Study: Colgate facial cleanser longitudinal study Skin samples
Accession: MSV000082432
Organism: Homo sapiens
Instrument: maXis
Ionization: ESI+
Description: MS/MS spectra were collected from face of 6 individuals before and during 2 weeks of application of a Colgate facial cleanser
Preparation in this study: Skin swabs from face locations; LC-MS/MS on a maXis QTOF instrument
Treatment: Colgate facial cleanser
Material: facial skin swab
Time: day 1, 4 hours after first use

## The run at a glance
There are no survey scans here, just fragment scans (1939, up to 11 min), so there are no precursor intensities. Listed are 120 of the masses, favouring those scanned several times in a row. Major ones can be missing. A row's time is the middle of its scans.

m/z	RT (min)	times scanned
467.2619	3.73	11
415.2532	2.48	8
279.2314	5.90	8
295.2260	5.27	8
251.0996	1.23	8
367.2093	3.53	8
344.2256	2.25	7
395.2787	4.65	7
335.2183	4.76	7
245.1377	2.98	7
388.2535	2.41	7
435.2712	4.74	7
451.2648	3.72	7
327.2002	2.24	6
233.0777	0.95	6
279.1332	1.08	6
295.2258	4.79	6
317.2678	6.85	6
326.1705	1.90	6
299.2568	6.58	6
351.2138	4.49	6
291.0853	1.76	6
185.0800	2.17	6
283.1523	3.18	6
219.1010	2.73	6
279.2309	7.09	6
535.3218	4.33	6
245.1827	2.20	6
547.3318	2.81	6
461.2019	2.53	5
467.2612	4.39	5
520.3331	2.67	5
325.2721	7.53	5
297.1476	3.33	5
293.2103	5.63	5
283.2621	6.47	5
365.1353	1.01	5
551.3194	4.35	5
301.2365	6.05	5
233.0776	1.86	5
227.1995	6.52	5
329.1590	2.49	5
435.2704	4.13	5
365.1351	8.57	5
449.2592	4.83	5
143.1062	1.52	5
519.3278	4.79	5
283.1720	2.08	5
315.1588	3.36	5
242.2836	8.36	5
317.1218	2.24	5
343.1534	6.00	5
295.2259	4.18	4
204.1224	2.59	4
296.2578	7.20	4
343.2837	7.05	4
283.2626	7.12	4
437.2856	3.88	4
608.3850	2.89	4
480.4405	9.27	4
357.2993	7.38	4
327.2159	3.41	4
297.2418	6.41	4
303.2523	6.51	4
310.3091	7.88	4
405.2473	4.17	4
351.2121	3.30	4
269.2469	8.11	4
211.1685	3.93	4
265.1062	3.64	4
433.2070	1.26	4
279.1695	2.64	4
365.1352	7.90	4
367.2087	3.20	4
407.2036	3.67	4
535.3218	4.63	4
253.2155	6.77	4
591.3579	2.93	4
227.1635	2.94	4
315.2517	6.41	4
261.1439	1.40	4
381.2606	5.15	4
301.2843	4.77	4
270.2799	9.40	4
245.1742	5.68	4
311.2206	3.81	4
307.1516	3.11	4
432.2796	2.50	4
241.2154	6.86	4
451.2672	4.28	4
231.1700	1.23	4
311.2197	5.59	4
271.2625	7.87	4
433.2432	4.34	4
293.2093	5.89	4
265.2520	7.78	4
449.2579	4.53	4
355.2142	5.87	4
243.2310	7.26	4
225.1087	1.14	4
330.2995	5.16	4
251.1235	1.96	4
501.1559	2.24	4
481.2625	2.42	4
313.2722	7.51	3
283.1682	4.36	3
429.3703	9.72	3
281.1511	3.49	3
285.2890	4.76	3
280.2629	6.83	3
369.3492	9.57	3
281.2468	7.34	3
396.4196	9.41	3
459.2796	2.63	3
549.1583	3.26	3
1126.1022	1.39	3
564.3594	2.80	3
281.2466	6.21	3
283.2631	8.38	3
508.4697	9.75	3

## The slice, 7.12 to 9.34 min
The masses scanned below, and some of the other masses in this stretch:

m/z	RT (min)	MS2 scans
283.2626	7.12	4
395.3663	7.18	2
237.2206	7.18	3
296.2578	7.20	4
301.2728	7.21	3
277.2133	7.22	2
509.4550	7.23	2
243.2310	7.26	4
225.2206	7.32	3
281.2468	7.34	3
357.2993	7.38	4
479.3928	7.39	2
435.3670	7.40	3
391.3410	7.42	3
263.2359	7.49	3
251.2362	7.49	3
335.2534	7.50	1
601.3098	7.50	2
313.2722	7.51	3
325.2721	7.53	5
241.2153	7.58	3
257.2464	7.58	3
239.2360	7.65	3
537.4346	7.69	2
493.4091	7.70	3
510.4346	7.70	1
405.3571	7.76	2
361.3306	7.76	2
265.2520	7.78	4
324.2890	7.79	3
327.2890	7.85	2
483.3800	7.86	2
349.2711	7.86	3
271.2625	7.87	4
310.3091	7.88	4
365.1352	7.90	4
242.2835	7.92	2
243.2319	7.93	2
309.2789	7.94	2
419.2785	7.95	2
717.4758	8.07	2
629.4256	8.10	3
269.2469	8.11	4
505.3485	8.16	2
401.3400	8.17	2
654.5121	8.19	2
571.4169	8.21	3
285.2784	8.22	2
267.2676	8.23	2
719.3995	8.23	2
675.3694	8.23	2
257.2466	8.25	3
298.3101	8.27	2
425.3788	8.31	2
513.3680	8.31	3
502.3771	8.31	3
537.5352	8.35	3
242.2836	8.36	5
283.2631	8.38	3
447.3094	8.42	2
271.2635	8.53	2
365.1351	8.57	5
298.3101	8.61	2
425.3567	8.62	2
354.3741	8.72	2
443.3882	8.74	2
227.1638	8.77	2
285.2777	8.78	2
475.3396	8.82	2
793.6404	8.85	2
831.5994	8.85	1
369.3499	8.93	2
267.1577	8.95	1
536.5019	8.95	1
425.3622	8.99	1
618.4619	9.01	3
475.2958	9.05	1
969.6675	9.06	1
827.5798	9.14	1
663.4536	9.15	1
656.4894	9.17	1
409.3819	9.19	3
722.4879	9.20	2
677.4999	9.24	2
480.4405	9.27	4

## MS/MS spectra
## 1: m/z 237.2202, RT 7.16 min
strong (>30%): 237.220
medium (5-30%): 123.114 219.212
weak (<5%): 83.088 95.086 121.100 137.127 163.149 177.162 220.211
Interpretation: Composition C16H29O+; not identified further. May be an in-source fragment.

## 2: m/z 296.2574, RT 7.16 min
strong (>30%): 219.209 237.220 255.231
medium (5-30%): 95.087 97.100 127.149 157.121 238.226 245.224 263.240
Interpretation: Ion formula probably C18H34NO2+. This scan alone may not settle the call.
Fragment ions: 97.100 = C7H13+ | 157.121 = C9H17O2+ | 219.209 = C16H27+ (loss of C2H7NO2) | 237.220 = C16H29O+ (loss of C2H5NO) | 255.231 = C16H31O2+ (loss of C2H3N)

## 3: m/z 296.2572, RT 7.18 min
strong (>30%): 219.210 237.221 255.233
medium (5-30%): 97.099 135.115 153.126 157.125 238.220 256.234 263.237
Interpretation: Composition C18H34NO2+; not identified further. This ion alone may not settle the call.
Fragment ions: 135.115 = C10H15+ | 153.126 = C10H17O+ | 219.210 = C16H27+ (loss of C2H7NO2) | 237.221 = C16H29O+ (loss of C2H5NO) | 255.233 = C16H31O2+ (loss of C2H3N)

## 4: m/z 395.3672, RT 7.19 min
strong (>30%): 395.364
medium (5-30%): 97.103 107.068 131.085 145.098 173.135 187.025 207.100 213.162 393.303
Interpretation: Composition C29H47+; not identified further. This scan alone may not settle the call.

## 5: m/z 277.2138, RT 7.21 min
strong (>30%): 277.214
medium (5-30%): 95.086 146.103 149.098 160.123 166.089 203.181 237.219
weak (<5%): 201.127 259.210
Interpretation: Ion formula probably C18H29O2+. This scan alone may not settle the call.

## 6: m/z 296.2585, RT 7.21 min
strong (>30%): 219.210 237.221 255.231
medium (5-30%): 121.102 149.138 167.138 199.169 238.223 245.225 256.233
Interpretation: Ion formula probably C18H34NO2+. This scan alone may not settle the call.
Fragment ions: 121.102 = C9H13+ | 199.169 = C12H23O2+ (loss of C6H11N) | 219.210 = C16H27+ (loss of C2H7NO2) | 237.221 = C16H29O+ (loss of C2H5NO) | 255.231 = C16H31O2+ (loss of C2H3N)

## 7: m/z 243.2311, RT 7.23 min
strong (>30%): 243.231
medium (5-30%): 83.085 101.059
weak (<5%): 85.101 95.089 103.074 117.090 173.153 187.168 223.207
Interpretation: Likely formula C15H30O2 ([M+H]+, ion C15H31O2+). Likely class: Fatty Acyls.
Fragment ions: 83.085 = C6H11+ | 85.101 = C6H13+ | 101.059 = C5H9O2+ | 103.074 = C5H11O2+ | 117.090 = C6H13O2+ | 173.153 = C10H21O2+ (loss of C5H10) | 187.168 = C11H23O2+ (loss of C4H8) | 243.231 = precursor
Possible structures for C15H30O2 [M+H]+ (probability): Methyl tetradecanoate, CCCCCCCCCCCCCC(=O)OC: 0.47 | other: 0.53

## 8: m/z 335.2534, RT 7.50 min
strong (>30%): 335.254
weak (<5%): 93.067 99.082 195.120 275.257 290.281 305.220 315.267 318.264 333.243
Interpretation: Ion formula probably C19H36NaO3+. This ion alone may not settle the call.

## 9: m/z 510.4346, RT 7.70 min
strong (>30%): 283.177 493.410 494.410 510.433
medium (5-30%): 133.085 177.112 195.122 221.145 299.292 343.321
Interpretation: Composition C27H60NO7+; not identified further. This ion alone may not settle the call.
Fragment ions: 195.122 = C8H19O5+ | 493.410 = C27H57O7+ (loss of NH3) | 510.433 = precursor

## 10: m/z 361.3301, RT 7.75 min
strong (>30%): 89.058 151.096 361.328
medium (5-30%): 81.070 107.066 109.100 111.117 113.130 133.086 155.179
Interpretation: Likely formula C21H44O4 ([M+H]+, ion C21H45O4+).
Fragment ions: 81.070 = C6H9+ | 109.100 = C8H13+ | 111.117 = C8H15+ | 151.096 = C6H15O4+ | 155.179 = C11H23+ | 361.328 = precursor
Possible structures for C21H44O4 [M+H]+ (probability): 2-[2-(2-pentadecoxyethoxy)ethoxy]ethanol, CCCCCCCCCCCCCCCOCCOCCOCCO: 0.44 | 1-[2-[2-(2-pentoxyethoxy)ethoxy]ethoxy]decane, CCCCCCCCCCOCCOCCOCCOCCCCC: 0.04 | other: 0.52

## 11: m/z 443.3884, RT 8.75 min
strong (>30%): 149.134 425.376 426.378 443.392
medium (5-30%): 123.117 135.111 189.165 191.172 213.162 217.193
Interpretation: Composition C30H51O2+; not identified further. Much of the strong signal is not assigned to this ion.

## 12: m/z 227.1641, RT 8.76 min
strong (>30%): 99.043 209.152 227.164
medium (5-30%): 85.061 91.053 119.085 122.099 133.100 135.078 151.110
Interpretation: Likely formula C13H22O3 ([M+H]+, ion C13H23O3+).
Fragment ions: 91.053 = C7H7+ | 99.043 = C5H7O2+ | 119.085 = C9H11+ | 133.100 = C10H13+ | 209.152 = C13H21O2+ (loss of H2O) | 227.164 = precursor
Possible structures for C13H22O3 [M+H]+ (probability): 6,6-dimethyl-2,5,10-undecanetrione, CC(=O)CCCC(C)(C)C(=O)CCC(C)=O: 0.05 | CC(=O)CCC1C2(C)COC1(C)CC(O)C2: 0.05 | other: 0.90

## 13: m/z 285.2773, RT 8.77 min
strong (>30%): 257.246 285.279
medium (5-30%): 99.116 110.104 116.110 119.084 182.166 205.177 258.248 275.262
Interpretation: Tentatively ethyl hexadecanoate, CCCCCCCCCCCCCCCC(=O)OCC or a related isomer (C18H36O2, [M+H]+).

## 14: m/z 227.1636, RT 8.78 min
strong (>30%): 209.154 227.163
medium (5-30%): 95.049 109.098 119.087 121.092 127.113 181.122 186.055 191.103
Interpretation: Ion formula probably C13H23O3+.
Fragment ions: 95.049 = C6H7O+ | 181.122 = C11H17O2+ (loss of C2H6O) | 209.154 = C13H21O2+ (loss of H2O) | 227.163 = precursor
Possible structures for C13H22O3 [M+H]+ (probability): CC12CCC(O)C(C)(C)C13CCC(C2)OO3: 0.14 | 7-(5,5-dimethyl-4-oxooxolan-2-yl)heptanal, CC1(C)OC(CCCCCCC=O)CC1=O: 0.06 | 10-methyl-5,7,9-trioxadispiro[5.1.58.26]pentadecane, CC1CCCC2(CCC3(CCCCO3)O2)O1: 0.06 | 5-heptyl-5-hydroxy-3,4-dimethylfuran-2-one, CCCCCCCC1(O)OC(=O)C(C)=C1C: 0.04 | other: 0.70

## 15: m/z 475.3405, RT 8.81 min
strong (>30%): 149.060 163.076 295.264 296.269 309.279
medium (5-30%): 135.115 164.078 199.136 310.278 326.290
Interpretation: Ion formula probably C29H47O5+.
Fragment ions: 149.060 = C9H9O2+ | 163.076 = C10H11O2+ | 295.264 = C19H35O2+ | 309.279 = C20H37O2+

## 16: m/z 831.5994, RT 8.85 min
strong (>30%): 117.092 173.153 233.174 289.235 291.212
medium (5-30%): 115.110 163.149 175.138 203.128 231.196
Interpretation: [M+H]+ of C42H86O15; best candidate, uncertain: CC(O)COC(C)COC(C)COC(C)COC(C)COC(C)COC(C)COC(C)COC(C)COC(C)COC(C)COC(C)COC(C)COC(C)CO. Likely class: Organooxygen compounds. This scan alone may not settle the call.
Fragment ions: 115.110 = C7H15O+ | 163.149 = C12H19+ | 173.153 = C10H21O2+ | 203.128 = C10H19O4+ | 231.196 = C13H27O3+ | 233.174 = C12H25O4+ | 289.235 = C16H33O4+ | 291.212 = C22H27+
Possible structures for C42H86O15 [M+H]+ (probability): CC(O)COC(C)COC(C)COC(C)COC(C)COC(C)COC(C)COC(C)COC(C)COC(C)COC(C)COC(C)COC(C)COC(C)CO: 0.67 | other: 0.33

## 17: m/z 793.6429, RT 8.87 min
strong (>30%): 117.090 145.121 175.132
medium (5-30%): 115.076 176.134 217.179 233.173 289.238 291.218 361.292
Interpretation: Ion formula probably C44H89O11+.
Fragment ions: 115.076 = C6H11O2+ | 117.090 = C6H13O2+ | 145.121 = C8H17O2+ | 175.132 = C9H19O3+ | 217.179 = C12H25O3+ | 233.173 = C12H25O4+ | 289.238 = C16H33O4+ | 291.218 = C15H31O5+ | 361.292 = C20H41O5+

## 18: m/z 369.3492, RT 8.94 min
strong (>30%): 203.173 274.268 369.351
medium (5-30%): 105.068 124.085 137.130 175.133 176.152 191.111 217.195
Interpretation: Ion formula probably C27H45+. This scan alone may not settle the call. Much of the strong signal is not assigned to this ion.

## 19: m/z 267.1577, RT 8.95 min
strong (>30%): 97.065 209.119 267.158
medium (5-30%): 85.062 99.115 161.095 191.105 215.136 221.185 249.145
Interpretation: Ion formula probably C15H23O4+.

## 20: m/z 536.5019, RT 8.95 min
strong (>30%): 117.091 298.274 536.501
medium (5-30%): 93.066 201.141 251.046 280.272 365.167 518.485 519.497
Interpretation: Composition C34H66NO3+; not identified further. This scan alone may not settle the call. Much of the strong signal is not assigned to this ion.

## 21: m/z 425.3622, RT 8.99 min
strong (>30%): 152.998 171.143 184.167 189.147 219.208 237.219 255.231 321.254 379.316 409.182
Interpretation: A weak lead: FA 16:1 ester of 3-hydroxydecanoic acid, C26H48O4, [M+H]+. Much of the strong signal is not assigned to this ion.

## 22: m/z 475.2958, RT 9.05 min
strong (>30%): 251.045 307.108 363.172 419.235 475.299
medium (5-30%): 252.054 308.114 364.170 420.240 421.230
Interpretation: Likely formula C28H43O4P ([M+H]+, ion C28H44O4P+).
Fragment ions: 251.045 = C12H12O4P+ | 307.108 = C16H20O4P+ | 363.172 = C20H28O4P+ | 419.235 = C24H36O4P+ (loss of C4H8) | 475.299 = precursor

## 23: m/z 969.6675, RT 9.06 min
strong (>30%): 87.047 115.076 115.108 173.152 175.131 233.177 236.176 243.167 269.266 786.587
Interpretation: Ion formula probably C48H98NaO17+. This ion alone may not settle the call.

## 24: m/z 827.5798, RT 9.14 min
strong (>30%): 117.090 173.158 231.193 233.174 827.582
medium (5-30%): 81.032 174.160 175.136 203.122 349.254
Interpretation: Small ions: 174.160 C8H20N3O+. No formula scored well. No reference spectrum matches.

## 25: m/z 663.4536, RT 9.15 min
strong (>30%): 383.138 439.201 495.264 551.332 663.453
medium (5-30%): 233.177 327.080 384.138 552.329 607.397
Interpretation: Likely formula C42H63O4P ([M+H]+, ion C42H64O4P+).

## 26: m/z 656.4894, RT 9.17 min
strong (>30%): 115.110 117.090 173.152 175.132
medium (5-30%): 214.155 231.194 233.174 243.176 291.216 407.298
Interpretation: Likely formula C33H66O11 ([M+NH4]+, ion C33H70NO11+).
Fragment ions: 115.110 = C7H15O+ | 117.090 = C6H13O2+ | 173.152 = C10H21O2+ | 175.132 = C9H19O3+ | 231.194 = C13H27O3+ | 233.174 = C12H25O4+ | 243.176 = C17H23O+ | 291.216 = C15H31O5+ | 407.298 = C21H43O7+

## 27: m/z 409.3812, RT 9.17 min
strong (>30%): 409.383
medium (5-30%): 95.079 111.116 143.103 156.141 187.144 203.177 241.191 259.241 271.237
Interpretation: Composition C30H49+; not identified further. This scan alone may not settle the call.

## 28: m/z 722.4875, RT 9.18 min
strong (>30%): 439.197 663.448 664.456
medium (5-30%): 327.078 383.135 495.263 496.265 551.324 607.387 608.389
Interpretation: Ion formula probably C44H69NO5P+.
Fragment ions: 495.263 = C30H40O4P+ | 551.324 = C34H48O4P+ | 607.387 = C38H56O4P+ | 608.389 = C37H55NO4P+ | 663.448 = C42H64O4P+ (loss of C2H5NO)

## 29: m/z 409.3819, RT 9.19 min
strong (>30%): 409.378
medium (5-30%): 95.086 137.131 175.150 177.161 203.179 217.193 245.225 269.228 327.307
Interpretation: Small ions: 95.086 C7H11+. No formula scored well. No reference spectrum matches.

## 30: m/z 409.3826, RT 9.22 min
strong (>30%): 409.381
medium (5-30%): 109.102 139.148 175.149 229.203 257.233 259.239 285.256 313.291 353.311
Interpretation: Ion formula probably C30H49+.

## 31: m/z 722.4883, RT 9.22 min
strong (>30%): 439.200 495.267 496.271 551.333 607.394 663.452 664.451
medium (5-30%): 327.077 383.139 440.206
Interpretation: Ion formula probably C44H69NO5P+.
Fragment ions: 383.139 = C22H24O4P+ | 439.200 = C26H32O4P+ | 495.267 = C30H40O4P+ | 663.452 = C42H64O4P+ (loss of C2H5NO) | 664.451 = C41H63NO4P+ (loss of C3H6O)

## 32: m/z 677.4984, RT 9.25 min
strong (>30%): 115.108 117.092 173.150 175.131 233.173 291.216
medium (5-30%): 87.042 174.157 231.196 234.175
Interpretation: Small ions: 117.092 C6H13O2+. No formula scored well. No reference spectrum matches.

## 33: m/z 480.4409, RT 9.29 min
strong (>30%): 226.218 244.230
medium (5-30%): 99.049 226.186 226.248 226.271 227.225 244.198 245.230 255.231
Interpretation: Ion formula probably C30H58NO3+.

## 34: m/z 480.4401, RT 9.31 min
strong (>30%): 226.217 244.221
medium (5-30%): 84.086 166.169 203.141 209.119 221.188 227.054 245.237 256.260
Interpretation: Ion formula probably C30H58NO3+.

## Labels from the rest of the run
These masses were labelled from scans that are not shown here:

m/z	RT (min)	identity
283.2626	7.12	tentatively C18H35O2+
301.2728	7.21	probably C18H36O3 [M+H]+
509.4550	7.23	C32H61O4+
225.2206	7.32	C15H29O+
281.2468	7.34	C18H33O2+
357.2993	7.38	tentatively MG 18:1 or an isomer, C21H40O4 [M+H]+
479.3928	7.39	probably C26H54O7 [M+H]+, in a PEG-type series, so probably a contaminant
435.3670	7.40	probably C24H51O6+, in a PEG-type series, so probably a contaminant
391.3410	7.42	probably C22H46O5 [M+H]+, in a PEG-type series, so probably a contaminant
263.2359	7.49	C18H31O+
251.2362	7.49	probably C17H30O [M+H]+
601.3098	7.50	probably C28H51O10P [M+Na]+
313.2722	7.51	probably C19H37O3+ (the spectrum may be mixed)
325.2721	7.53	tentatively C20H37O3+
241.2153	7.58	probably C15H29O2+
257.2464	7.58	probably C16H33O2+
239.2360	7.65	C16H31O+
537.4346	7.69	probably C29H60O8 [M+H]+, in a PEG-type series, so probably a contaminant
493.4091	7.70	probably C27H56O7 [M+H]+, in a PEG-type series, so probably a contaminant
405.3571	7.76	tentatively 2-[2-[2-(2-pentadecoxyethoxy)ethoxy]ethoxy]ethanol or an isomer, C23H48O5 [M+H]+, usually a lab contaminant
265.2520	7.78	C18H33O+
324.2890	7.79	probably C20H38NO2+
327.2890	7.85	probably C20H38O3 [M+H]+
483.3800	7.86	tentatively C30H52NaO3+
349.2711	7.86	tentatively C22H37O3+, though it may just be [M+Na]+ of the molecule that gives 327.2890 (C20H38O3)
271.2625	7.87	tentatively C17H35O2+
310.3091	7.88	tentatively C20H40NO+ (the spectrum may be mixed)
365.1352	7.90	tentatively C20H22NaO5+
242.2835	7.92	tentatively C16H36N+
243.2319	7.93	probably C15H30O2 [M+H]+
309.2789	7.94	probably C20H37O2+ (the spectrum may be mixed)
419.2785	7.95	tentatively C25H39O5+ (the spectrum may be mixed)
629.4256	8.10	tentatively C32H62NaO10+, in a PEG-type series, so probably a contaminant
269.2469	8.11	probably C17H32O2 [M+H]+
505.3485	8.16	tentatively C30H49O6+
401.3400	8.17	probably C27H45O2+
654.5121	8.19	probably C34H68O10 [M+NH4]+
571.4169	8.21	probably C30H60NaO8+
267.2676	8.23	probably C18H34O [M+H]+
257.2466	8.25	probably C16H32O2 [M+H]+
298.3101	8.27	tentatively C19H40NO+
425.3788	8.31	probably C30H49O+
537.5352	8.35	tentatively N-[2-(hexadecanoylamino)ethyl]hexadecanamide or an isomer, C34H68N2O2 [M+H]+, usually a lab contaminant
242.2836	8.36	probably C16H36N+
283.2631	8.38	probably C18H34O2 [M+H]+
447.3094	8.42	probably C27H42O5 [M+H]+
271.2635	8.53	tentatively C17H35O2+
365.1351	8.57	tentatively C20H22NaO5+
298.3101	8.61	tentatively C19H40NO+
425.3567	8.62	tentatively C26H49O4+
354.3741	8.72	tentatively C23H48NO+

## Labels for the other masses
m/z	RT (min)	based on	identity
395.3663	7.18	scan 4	probably C29H47+
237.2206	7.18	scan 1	probably C16H29O+
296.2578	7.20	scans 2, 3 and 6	tentatively C18H34NO2+
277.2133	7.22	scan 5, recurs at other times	tentatively C18H29O2+ (perhaps background, or a peak's tail)
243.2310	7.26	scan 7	probably C15H30O2 [M+H]+
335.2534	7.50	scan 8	tentatively C19H36NaO3+
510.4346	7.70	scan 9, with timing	probably [M+NH4]+ of the molecule that gives 493.4091 (C27H56O7), in a PEG-type series, so probably a contaminant
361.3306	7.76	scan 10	probably C21H44O4 [M+H]+, in a PEG-type series, so probably a contaminant
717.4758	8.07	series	probably a PEG-type polymer or detergent, in a series with steps of C2H4O
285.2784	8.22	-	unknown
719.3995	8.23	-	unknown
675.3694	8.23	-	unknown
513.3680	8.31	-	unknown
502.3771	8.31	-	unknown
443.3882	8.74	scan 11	probably C30H51O2+ (the spectrum may be mixed)
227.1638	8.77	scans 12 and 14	probably C13H22O3 [M+H]+
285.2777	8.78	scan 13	tentatively ethyl hexadecanoate or an isomer, C18H36O2 [M+H]+
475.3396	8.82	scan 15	tentatively C29H47O5+
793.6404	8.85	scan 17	tentatively C44H89O11+
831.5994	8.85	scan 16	tentatively CC(O)COC(C)COC(C)COC(C)COC(C)COC(C)COC(C)COC(C)COC(C)COC(C)COC(C)COC(C)COC(C)COC(C)CO, C42H86O15 [M+H]+, usually a lab contaminant
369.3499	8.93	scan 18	tentatively C27H45+ (the spectrum may be mixed)
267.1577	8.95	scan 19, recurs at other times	tentatively C15H23O4+ (perhaps background, or a peak's tail)
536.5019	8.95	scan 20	probably C34H66NO3+ (the spectrum may be mixed)
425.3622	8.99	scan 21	tentatively FA 16:1 ester of 3-hydroxydecanoic acid, C26H48O4 [M+H]+ (the spectrum may be mixed)
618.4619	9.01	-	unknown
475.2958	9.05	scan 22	probably C28H43O4P [M+H]+
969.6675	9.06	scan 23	tentatively C48H98NaO17+
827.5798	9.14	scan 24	unknown
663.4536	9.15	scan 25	probably C42H63O4P [M+H]+
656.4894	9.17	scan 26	probably C33H66O11 [M+NH4]+
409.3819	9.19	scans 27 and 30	probably C30H49+
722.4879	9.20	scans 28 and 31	tentatively C44H69NO5P+
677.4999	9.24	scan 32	unknown
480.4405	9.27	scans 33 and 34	tentatively C30H58NO3+

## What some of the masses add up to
- At 7.70 min, 2 masses probably come from one molecule, C27H56O7, in a PEG-type series, so probably a contaminant: 493.4091 [M+H]+ and 510.4346 [M+NH4]+.